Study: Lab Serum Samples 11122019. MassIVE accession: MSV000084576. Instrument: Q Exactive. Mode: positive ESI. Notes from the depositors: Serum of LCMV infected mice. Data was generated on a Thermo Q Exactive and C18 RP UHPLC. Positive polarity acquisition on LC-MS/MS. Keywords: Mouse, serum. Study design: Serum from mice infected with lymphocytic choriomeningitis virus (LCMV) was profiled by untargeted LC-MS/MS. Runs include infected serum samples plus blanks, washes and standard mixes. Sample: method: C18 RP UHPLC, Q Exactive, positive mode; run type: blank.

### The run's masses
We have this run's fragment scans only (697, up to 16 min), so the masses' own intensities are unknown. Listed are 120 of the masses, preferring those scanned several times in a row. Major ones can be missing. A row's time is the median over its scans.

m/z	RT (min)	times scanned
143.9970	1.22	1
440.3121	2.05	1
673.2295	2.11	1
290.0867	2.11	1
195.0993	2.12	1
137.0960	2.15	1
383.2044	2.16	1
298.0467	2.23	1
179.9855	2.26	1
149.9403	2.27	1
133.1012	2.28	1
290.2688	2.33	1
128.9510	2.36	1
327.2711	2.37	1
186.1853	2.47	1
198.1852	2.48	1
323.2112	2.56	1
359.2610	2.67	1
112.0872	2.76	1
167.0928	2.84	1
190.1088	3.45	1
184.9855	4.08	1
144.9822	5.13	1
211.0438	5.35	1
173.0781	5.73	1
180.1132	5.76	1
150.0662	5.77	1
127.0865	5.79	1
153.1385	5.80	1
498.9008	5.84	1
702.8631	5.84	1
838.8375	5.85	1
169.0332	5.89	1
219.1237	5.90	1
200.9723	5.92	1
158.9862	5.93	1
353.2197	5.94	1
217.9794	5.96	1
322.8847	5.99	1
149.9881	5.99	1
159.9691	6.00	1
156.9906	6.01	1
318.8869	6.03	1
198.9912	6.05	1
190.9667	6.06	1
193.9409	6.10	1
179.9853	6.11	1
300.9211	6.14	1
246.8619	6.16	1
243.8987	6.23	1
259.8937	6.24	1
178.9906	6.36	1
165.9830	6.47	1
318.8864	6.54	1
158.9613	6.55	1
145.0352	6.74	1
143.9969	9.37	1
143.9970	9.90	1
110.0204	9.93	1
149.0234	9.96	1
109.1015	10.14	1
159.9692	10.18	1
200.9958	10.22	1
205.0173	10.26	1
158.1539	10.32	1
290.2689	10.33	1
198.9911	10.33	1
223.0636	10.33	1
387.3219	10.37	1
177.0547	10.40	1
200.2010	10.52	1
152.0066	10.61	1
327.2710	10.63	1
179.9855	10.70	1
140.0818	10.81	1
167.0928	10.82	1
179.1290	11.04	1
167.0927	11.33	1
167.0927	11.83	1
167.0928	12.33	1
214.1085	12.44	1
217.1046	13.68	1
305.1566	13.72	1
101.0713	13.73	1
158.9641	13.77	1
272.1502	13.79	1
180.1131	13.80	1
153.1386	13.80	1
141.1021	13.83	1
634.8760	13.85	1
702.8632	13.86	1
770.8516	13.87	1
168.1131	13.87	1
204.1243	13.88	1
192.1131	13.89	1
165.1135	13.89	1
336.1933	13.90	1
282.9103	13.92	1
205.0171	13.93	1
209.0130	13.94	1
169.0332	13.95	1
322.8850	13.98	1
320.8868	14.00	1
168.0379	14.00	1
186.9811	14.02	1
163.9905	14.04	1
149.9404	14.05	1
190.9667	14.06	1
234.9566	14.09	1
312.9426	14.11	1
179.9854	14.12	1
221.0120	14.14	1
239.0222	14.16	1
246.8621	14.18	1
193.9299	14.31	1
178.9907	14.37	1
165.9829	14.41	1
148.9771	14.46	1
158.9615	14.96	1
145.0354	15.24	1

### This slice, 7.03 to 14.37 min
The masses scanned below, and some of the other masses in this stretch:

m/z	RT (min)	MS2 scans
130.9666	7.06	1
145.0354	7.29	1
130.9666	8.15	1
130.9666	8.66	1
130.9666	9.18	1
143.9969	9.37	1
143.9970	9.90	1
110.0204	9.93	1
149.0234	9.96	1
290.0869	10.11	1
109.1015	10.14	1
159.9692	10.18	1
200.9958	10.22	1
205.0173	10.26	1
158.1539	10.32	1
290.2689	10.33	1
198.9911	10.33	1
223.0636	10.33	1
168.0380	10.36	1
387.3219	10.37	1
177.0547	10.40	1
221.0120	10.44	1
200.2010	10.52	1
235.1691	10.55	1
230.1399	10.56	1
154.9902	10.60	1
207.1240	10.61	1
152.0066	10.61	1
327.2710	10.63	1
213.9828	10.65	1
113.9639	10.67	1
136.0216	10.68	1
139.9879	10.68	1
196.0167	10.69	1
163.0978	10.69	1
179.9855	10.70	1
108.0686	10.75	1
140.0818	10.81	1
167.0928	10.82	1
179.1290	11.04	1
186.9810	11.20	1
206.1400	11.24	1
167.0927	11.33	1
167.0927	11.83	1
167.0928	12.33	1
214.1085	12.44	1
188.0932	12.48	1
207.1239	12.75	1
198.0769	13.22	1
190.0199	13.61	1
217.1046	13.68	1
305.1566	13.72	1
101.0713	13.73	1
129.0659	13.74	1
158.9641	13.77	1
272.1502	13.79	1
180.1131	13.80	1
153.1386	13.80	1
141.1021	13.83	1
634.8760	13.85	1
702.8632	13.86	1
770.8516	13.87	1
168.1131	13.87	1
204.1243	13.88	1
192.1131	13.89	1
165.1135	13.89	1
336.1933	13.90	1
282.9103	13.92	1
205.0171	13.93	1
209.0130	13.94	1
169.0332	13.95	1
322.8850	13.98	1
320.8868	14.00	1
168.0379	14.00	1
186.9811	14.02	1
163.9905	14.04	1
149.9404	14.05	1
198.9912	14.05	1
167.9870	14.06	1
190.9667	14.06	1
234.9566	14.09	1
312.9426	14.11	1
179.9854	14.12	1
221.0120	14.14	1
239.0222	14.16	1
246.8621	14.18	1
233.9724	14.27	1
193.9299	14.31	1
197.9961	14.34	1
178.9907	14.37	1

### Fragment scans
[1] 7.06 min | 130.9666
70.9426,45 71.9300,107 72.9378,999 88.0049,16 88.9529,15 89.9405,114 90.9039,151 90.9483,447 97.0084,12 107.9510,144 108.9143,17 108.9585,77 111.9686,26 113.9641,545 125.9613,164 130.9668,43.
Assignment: Reads as inorganic or metal-containing ion.

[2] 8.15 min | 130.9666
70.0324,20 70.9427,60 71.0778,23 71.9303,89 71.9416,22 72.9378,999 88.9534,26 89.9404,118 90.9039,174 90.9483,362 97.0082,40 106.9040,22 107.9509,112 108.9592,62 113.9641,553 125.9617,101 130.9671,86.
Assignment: Reads as inorganic or metal-containing ion.

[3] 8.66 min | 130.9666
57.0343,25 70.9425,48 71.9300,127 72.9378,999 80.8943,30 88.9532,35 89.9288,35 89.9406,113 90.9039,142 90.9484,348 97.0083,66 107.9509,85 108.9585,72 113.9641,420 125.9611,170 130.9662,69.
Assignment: Reads as inorganic or metal-containing ion.

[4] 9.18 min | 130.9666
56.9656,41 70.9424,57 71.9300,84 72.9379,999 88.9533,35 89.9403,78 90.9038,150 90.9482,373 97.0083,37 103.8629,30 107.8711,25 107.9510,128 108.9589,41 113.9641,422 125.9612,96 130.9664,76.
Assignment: Reads as inorganic or metal-containing ion.

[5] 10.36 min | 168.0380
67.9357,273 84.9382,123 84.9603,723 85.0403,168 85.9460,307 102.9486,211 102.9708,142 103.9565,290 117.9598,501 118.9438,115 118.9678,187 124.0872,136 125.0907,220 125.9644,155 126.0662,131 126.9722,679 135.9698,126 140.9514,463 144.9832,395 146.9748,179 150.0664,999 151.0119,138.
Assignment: Reads as inorganic or metal-containing ion.

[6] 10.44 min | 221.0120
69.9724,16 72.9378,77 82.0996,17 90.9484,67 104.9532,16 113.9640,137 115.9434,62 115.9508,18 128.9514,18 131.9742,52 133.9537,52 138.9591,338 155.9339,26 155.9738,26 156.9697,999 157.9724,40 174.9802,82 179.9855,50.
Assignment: Reads as inorganic or metal-containing ion.

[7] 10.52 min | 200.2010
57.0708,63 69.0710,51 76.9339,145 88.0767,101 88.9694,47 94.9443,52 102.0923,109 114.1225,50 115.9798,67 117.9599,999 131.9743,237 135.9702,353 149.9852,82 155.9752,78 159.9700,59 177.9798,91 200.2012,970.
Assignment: Ion C12H26NO+, likely [M+H]+ of C12H25NO; structure open. Some main peaks are unassigned, so the spectrum may be mixed.

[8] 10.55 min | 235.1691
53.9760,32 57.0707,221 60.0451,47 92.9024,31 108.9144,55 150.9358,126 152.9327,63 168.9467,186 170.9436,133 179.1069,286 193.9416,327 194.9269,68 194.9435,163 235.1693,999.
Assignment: The ion is C15H23O2+.

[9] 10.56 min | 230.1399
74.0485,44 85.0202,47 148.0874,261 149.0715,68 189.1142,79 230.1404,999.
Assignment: Best ion formula, uncertain: C12H16N5+.
Peak formulas, by exact mass:
  148.0874: C8H10N3+ loss of C4H6N2
  189.1142: C10H13N4+ loss of C2H3N
  230.1404: C12H16N5+ precursor

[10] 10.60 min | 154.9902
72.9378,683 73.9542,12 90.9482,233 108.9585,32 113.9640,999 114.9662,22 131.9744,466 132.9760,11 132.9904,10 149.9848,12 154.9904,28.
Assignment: Reads as inorganic or metal-containing ion.

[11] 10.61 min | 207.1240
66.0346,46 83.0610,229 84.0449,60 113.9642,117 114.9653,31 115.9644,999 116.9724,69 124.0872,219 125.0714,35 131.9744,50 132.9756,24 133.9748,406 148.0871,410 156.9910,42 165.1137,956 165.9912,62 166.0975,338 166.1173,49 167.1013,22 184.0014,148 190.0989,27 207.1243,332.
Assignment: The ion is C10H15N4O+.
Peak formulas, by exact mass:
  66.0346: C4H4N+
  83.0610: C4H7N2+
  84.0449: C4H6NO+
  124.0872: C6H10N3+ loss of C4H5NO
  148.0871: C8H10N3+ loss of C2H5NO
  165.1137: C8H13N4+ loss of C2H2O
  166.0975: C8H12N3O+ loss of C2H3N
  207.1243: C10H15N4O+ precursor

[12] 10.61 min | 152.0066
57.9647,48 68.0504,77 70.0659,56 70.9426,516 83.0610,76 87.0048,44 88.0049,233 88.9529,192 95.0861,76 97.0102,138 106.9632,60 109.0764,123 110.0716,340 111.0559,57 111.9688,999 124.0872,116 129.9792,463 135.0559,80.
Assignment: The ion is C3H3N3NaO3+. Another ion of the same compound would help confirm this. Some main peaks are unassigned, so the spectrum may be mixed.

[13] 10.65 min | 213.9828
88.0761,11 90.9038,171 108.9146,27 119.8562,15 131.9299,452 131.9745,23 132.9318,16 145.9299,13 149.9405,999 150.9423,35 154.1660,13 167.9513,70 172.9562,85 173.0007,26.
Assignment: Reads as inorganic or metal-containing ion.

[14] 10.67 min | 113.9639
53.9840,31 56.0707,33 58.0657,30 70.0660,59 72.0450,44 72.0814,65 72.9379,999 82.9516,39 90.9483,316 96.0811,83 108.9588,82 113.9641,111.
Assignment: Reads as inorganic or metal-containing ion.

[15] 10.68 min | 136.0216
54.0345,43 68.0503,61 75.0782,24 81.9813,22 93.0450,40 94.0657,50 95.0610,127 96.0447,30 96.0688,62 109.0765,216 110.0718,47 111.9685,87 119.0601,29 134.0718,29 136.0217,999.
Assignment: Formula: undetermined. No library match.

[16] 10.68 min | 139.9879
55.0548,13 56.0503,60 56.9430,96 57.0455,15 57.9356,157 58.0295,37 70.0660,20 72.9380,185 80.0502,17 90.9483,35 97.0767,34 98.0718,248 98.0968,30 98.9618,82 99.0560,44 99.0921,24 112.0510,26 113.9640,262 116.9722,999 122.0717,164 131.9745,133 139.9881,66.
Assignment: Reads as inorganic or metal-containing ion.

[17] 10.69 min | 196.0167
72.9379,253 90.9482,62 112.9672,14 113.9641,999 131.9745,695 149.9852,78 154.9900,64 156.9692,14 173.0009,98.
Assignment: Reads as inorganic or metal-containing ion.

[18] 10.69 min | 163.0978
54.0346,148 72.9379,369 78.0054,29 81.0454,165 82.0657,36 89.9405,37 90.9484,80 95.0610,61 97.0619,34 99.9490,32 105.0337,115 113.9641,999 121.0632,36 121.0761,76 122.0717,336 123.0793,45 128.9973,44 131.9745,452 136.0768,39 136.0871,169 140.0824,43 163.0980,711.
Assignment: The ion is C8H11N4+. Some main peaks are unassigned, so the spectrum may be mixed.

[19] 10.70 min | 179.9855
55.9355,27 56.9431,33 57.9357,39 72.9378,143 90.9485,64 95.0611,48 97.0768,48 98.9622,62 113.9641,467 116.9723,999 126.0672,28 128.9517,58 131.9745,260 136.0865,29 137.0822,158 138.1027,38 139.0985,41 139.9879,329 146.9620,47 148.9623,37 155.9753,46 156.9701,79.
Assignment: Probably not a sample metabolite as such: iron adduct ion, FeC5H6N3O+.

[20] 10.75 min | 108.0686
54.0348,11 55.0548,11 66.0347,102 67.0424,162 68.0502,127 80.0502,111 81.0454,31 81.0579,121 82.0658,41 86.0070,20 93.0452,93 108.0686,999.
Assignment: Neutral losses: HCN to 81.0579. Low-mass fragments fit 93.0452 C5H5N2+, 81.0454 C4H5N2+, 80.0502 C5H6N+, 68.0502 C4H6N+, 66.0347 C4H4N+. Formula: undetermined. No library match.

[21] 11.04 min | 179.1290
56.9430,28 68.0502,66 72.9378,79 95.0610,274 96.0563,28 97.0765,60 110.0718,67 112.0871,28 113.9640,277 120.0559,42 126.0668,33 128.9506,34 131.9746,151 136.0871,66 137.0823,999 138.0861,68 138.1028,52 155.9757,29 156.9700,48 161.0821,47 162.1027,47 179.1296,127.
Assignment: Ion C9H15N4+, likely [M+H]+ of C9H14N4; structure open.
Peak formulas, by exact mass:
  68.0502: C4H6N+
  95.0610: C5H7N2+ loss of C4H8N2
  97.0765: C5H9N2+ loss of C4H6N2
  110.0718: C5H8N3+ loss of C4H7N
  120.0559: C6H6N3+ loss of C3H9N
  136.0871: C7H10N3+ loss of C2H5N
  137.0823: C6H9N4+ loss of C3H6
  138.1028: C7H12N3+ loss of C2H3N
  162.1027: C9H12N3+ loss of NH3
  179.1296: C9H15N4+ precursor

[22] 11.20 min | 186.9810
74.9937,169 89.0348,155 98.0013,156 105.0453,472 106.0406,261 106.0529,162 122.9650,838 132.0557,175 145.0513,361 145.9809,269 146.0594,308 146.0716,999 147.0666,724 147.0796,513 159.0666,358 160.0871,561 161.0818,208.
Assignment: Neutral losses: CH2O2 + H2O to 122.9650. Formula: undetermined. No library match.

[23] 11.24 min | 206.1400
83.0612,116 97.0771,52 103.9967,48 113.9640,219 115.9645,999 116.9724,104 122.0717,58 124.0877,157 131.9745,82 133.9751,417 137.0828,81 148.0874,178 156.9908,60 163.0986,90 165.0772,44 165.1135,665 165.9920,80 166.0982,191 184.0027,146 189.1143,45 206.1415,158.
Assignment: The ion is C10H16N5+. Another ion of the same compound would help confirm this. Some main peaks are unassigned, so the spectrum may be mixed.

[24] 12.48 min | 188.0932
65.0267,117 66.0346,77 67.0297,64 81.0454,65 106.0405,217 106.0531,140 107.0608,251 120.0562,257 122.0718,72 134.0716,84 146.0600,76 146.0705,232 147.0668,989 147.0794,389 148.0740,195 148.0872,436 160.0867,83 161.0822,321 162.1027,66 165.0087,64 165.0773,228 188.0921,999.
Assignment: Neutral losses: HCN to 161.0822. Formula candidates: C9H10N5+, score 0.88. If C9H10N5+: assigned ions: 161.0822 C8H9N4+, 148.0872 C8H10N3+, 147.0668 C7H7N4+, 134.0716 C7H8N3+, 122.0718 C6H8N3+, 120.0562 C6H6N3+, 107.0608 C6H7N2+, 106.0405 C5H4N3+, 81.0454 C4H5N2+, 67.0297 C3H3N2+, 66.0346 C4H4N+. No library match.

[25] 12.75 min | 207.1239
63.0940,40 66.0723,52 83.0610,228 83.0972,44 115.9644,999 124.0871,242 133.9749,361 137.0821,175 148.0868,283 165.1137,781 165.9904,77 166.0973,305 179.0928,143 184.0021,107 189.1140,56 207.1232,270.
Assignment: The ion is C10H15N4O+.
Peak formulas, by exact mass:
  83.0610: C4H7N2+
  124.0871: C6H10N3+ loss of C4H5NO
  137.0821: C6H9N4+ loss of C4H6O
  148.0868: C8H10N3+ loss of C2H5NO
  165.1137: C8H13N4+ loss of C2H2O
  166.0973: C8H12N3O+ loss of C2H3N
  179.0928: C8H11N4O+ loss of C2H4
  189.1140: C10H13N4+ loss of H2O
  207.1232: C10H15N4O+ precursor

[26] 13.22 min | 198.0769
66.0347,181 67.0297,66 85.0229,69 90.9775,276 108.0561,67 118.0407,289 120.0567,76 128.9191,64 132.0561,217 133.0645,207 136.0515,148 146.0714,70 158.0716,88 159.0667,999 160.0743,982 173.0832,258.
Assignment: Neutral losses: C5H8O4 to 66.0347. Low-mass fragments fit 146.0714 C8H8N3+, 132.0561 C7H6N3+, 118.0407 C6H4N3+, 108.0561 C5H6N3+, 67.0297 C3H3N2+, 66.0347 C4H4N+. Formula: undetermined. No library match.

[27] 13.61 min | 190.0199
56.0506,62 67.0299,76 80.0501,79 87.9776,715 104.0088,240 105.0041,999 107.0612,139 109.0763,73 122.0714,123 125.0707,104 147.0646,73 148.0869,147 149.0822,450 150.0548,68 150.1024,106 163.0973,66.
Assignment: Formula: undetermined. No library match.

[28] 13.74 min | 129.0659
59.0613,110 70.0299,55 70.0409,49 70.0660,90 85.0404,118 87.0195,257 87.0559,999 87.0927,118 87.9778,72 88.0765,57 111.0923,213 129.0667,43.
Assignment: Ion C5H9N2O2+, likely [M+H]+ of C5H8N2O2; structure open.
Peak formulas, by exact mass:
  59.0613: C2H7N2+ loss of C3H2O2
  70.0299: C3H4NO+ loss of C2H5NO
  70.0660: C4H8N+ loss of CHNO2
  85.0404: C3H5N2O+ loss of C2H4O
  87.0195: C2H3N2O2+ loss of C3H6
  87.0559: C3H7N2O+ loss of C2H2O
  129.0667: C5H9N2O2+ precursor

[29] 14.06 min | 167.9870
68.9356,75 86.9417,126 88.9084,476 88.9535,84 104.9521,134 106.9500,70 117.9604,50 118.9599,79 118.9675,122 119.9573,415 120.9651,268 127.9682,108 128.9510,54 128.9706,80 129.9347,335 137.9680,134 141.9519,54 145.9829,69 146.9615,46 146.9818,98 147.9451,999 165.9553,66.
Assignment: Reads as inorganic or metal-containing ion.

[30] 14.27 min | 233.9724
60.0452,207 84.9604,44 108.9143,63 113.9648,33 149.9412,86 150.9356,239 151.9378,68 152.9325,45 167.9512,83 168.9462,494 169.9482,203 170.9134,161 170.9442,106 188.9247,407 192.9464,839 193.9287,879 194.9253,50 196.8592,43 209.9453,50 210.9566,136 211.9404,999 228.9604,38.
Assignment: Reads as inorganic or metal-containing ion.

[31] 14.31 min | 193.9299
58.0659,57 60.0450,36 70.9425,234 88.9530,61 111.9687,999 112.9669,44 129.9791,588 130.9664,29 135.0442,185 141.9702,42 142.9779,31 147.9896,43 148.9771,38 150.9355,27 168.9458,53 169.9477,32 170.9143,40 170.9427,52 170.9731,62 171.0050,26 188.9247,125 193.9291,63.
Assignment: Reads as inorganic or metal-containing ion.

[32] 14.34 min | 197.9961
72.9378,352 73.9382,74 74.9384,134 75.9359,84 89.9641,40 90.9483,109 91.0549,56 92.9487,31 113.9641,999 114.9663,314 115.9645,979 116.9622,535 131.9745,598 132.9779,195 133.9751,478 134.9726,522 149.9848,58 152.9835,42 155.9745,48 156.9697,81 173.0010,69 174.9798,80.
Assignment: Reads as inorganic or metal-containing ion.

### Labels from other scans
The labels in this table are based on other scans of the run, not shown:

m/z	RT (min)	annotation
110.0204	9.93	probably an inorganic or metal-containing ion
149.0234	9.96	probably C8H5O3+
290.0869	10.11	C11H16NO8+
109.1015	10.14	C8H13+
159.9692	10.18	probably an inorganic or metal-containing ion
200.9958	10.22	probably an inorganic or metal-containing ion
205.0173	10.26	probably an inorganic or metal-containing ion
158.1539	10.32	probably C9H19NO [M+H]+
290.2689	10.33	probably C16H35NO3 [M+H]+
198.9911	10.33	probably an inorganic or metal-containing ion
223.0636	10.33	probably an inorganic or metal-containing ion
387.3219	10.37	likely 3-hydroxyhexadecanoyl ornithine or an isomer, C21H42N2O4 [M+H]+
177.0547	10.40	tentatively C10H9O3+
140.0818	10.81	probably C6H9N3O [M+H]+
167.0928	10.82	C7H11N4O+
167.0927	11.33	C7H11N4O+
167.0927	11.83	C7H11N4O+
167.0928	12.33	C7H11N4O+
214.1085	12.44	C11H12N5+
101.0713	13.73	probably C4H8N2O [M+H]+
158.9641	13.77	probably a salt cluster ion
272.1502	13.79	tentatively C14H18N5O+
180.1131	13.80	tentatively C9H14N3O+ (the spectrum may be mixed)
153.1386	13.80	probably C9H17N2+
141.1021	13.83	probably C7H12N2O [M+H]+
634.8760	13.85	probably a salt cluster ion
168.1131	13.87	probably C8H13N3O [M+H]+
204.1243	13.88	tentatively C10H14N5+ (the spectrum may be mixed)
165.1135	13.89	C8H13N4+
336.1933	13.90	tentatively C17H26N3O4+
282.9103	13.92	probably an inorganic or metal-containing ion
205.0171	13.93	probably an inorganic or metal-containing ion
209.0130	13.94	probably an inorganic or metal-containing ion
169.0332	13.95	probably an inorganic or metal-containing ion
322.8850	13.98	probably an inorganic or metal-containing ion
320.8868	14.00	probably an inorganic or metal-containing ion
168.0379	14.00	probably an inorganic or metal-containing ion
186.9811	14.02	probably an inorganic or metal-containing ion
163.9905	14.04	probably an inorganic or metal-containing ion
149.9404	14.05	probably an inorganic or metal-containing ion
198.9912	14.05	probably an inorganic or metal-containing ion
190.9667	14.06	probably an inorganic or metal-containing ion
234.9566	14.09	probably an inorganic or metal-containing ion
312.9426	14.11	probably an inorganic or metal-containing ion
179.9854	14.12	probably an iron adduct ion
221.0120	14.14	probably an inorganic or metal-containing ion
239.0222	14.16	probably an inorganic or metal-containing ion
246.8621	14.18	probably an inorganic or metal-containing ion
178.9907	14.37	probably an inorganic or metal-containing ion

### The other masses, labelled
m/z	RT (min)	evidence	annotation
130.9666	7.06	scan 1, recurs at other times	probably an inorganic or metal-containing ion (perhaps background, or a peak's tail)
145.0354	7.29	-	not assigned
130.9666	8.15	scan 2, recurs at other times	probably an inorganic or metal-containing ion (perhaps background, or a peak's tail)
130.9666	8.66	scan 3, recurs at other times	probably an inorganic or metal-containing ion (perhaps background, or a peak's tail)
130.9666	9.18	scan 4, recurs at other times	probably an inorganic or metal-containing ion (perhaps background, or a peak's tail)
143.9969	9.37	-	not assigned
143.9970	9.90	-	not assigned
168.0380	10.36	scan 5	probably an inorganic or metal-containing ion
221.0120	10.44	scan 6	probably an inorganic or metal-containing ion
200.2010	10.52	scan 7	probably C12H25NO [M+H]+ (the spectrum may be mixed)
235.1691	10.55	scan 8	probably C15H23O2+
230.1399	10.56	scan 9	tentatively C12H16N5+
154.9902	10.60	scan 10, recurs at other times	probably an inorganic or metal-containing ion (perhaps background, or a peak's tail)
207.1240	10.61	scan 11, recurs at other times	C10H15N4O+ (perhaps background, or a peak's tail)
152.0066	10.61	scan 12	probably C3H3N3NaO3+ (the spectrum may be mixed)
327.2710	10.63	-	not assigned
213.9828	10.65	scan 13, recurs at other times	probably an inorganic or metal-containing ion (perhaps background, or a peak's tail)
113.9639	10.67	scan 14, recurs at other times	probably an inorganic or metal-containing ion (perhaps background, or a peak's tail)
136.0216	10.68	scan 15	not assigned
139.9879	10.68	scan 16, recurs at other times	probably an inorganic or metal-containing ion (perhaps background, or a peak's tail)
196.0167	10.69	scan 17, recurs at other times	probably an inorganic or metal-containing ion (perhaps background, or a peak's tail)
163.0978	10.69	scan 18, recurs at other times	probably C8H11N4+ (the spectrum may be mixed) (perhaps background, or a peak's tail)
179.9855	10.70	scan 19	probably an iron adduct ion
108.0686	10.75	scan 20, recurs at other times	not assigned (perhaps background, or a peak's tail)
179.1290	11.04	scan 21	probably C9H14N4 [M+H]+
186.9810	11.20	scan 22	not assigned
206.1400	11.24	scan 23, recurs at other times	probably C10H16N5+ (the spectrum may be mixed) (perhaps background, or a peak's tail)
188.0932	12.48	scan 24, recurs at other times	not assigned (perhaps background, or a peak's tail)
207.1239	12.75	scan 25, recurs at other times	C10H15N4O+ (perhaps background, or a peak's tail)
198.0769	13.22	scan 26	not assigned
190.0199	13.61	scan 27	not assigned
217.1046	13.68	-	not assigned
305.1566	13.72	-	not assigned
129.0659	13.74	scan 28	probably C5H8N2O2 [M+H]+
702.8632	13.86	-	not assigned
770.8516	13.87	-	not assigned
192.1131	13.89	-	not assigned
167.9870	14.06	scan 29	probably an inorganic or metal-containing ion
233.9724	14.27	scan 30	probably an inorganic or metal-containing ion
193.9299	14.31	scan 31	probably an inorganic or metal-containing ion
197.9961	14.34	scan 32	probably an inorganic or metal-containing ion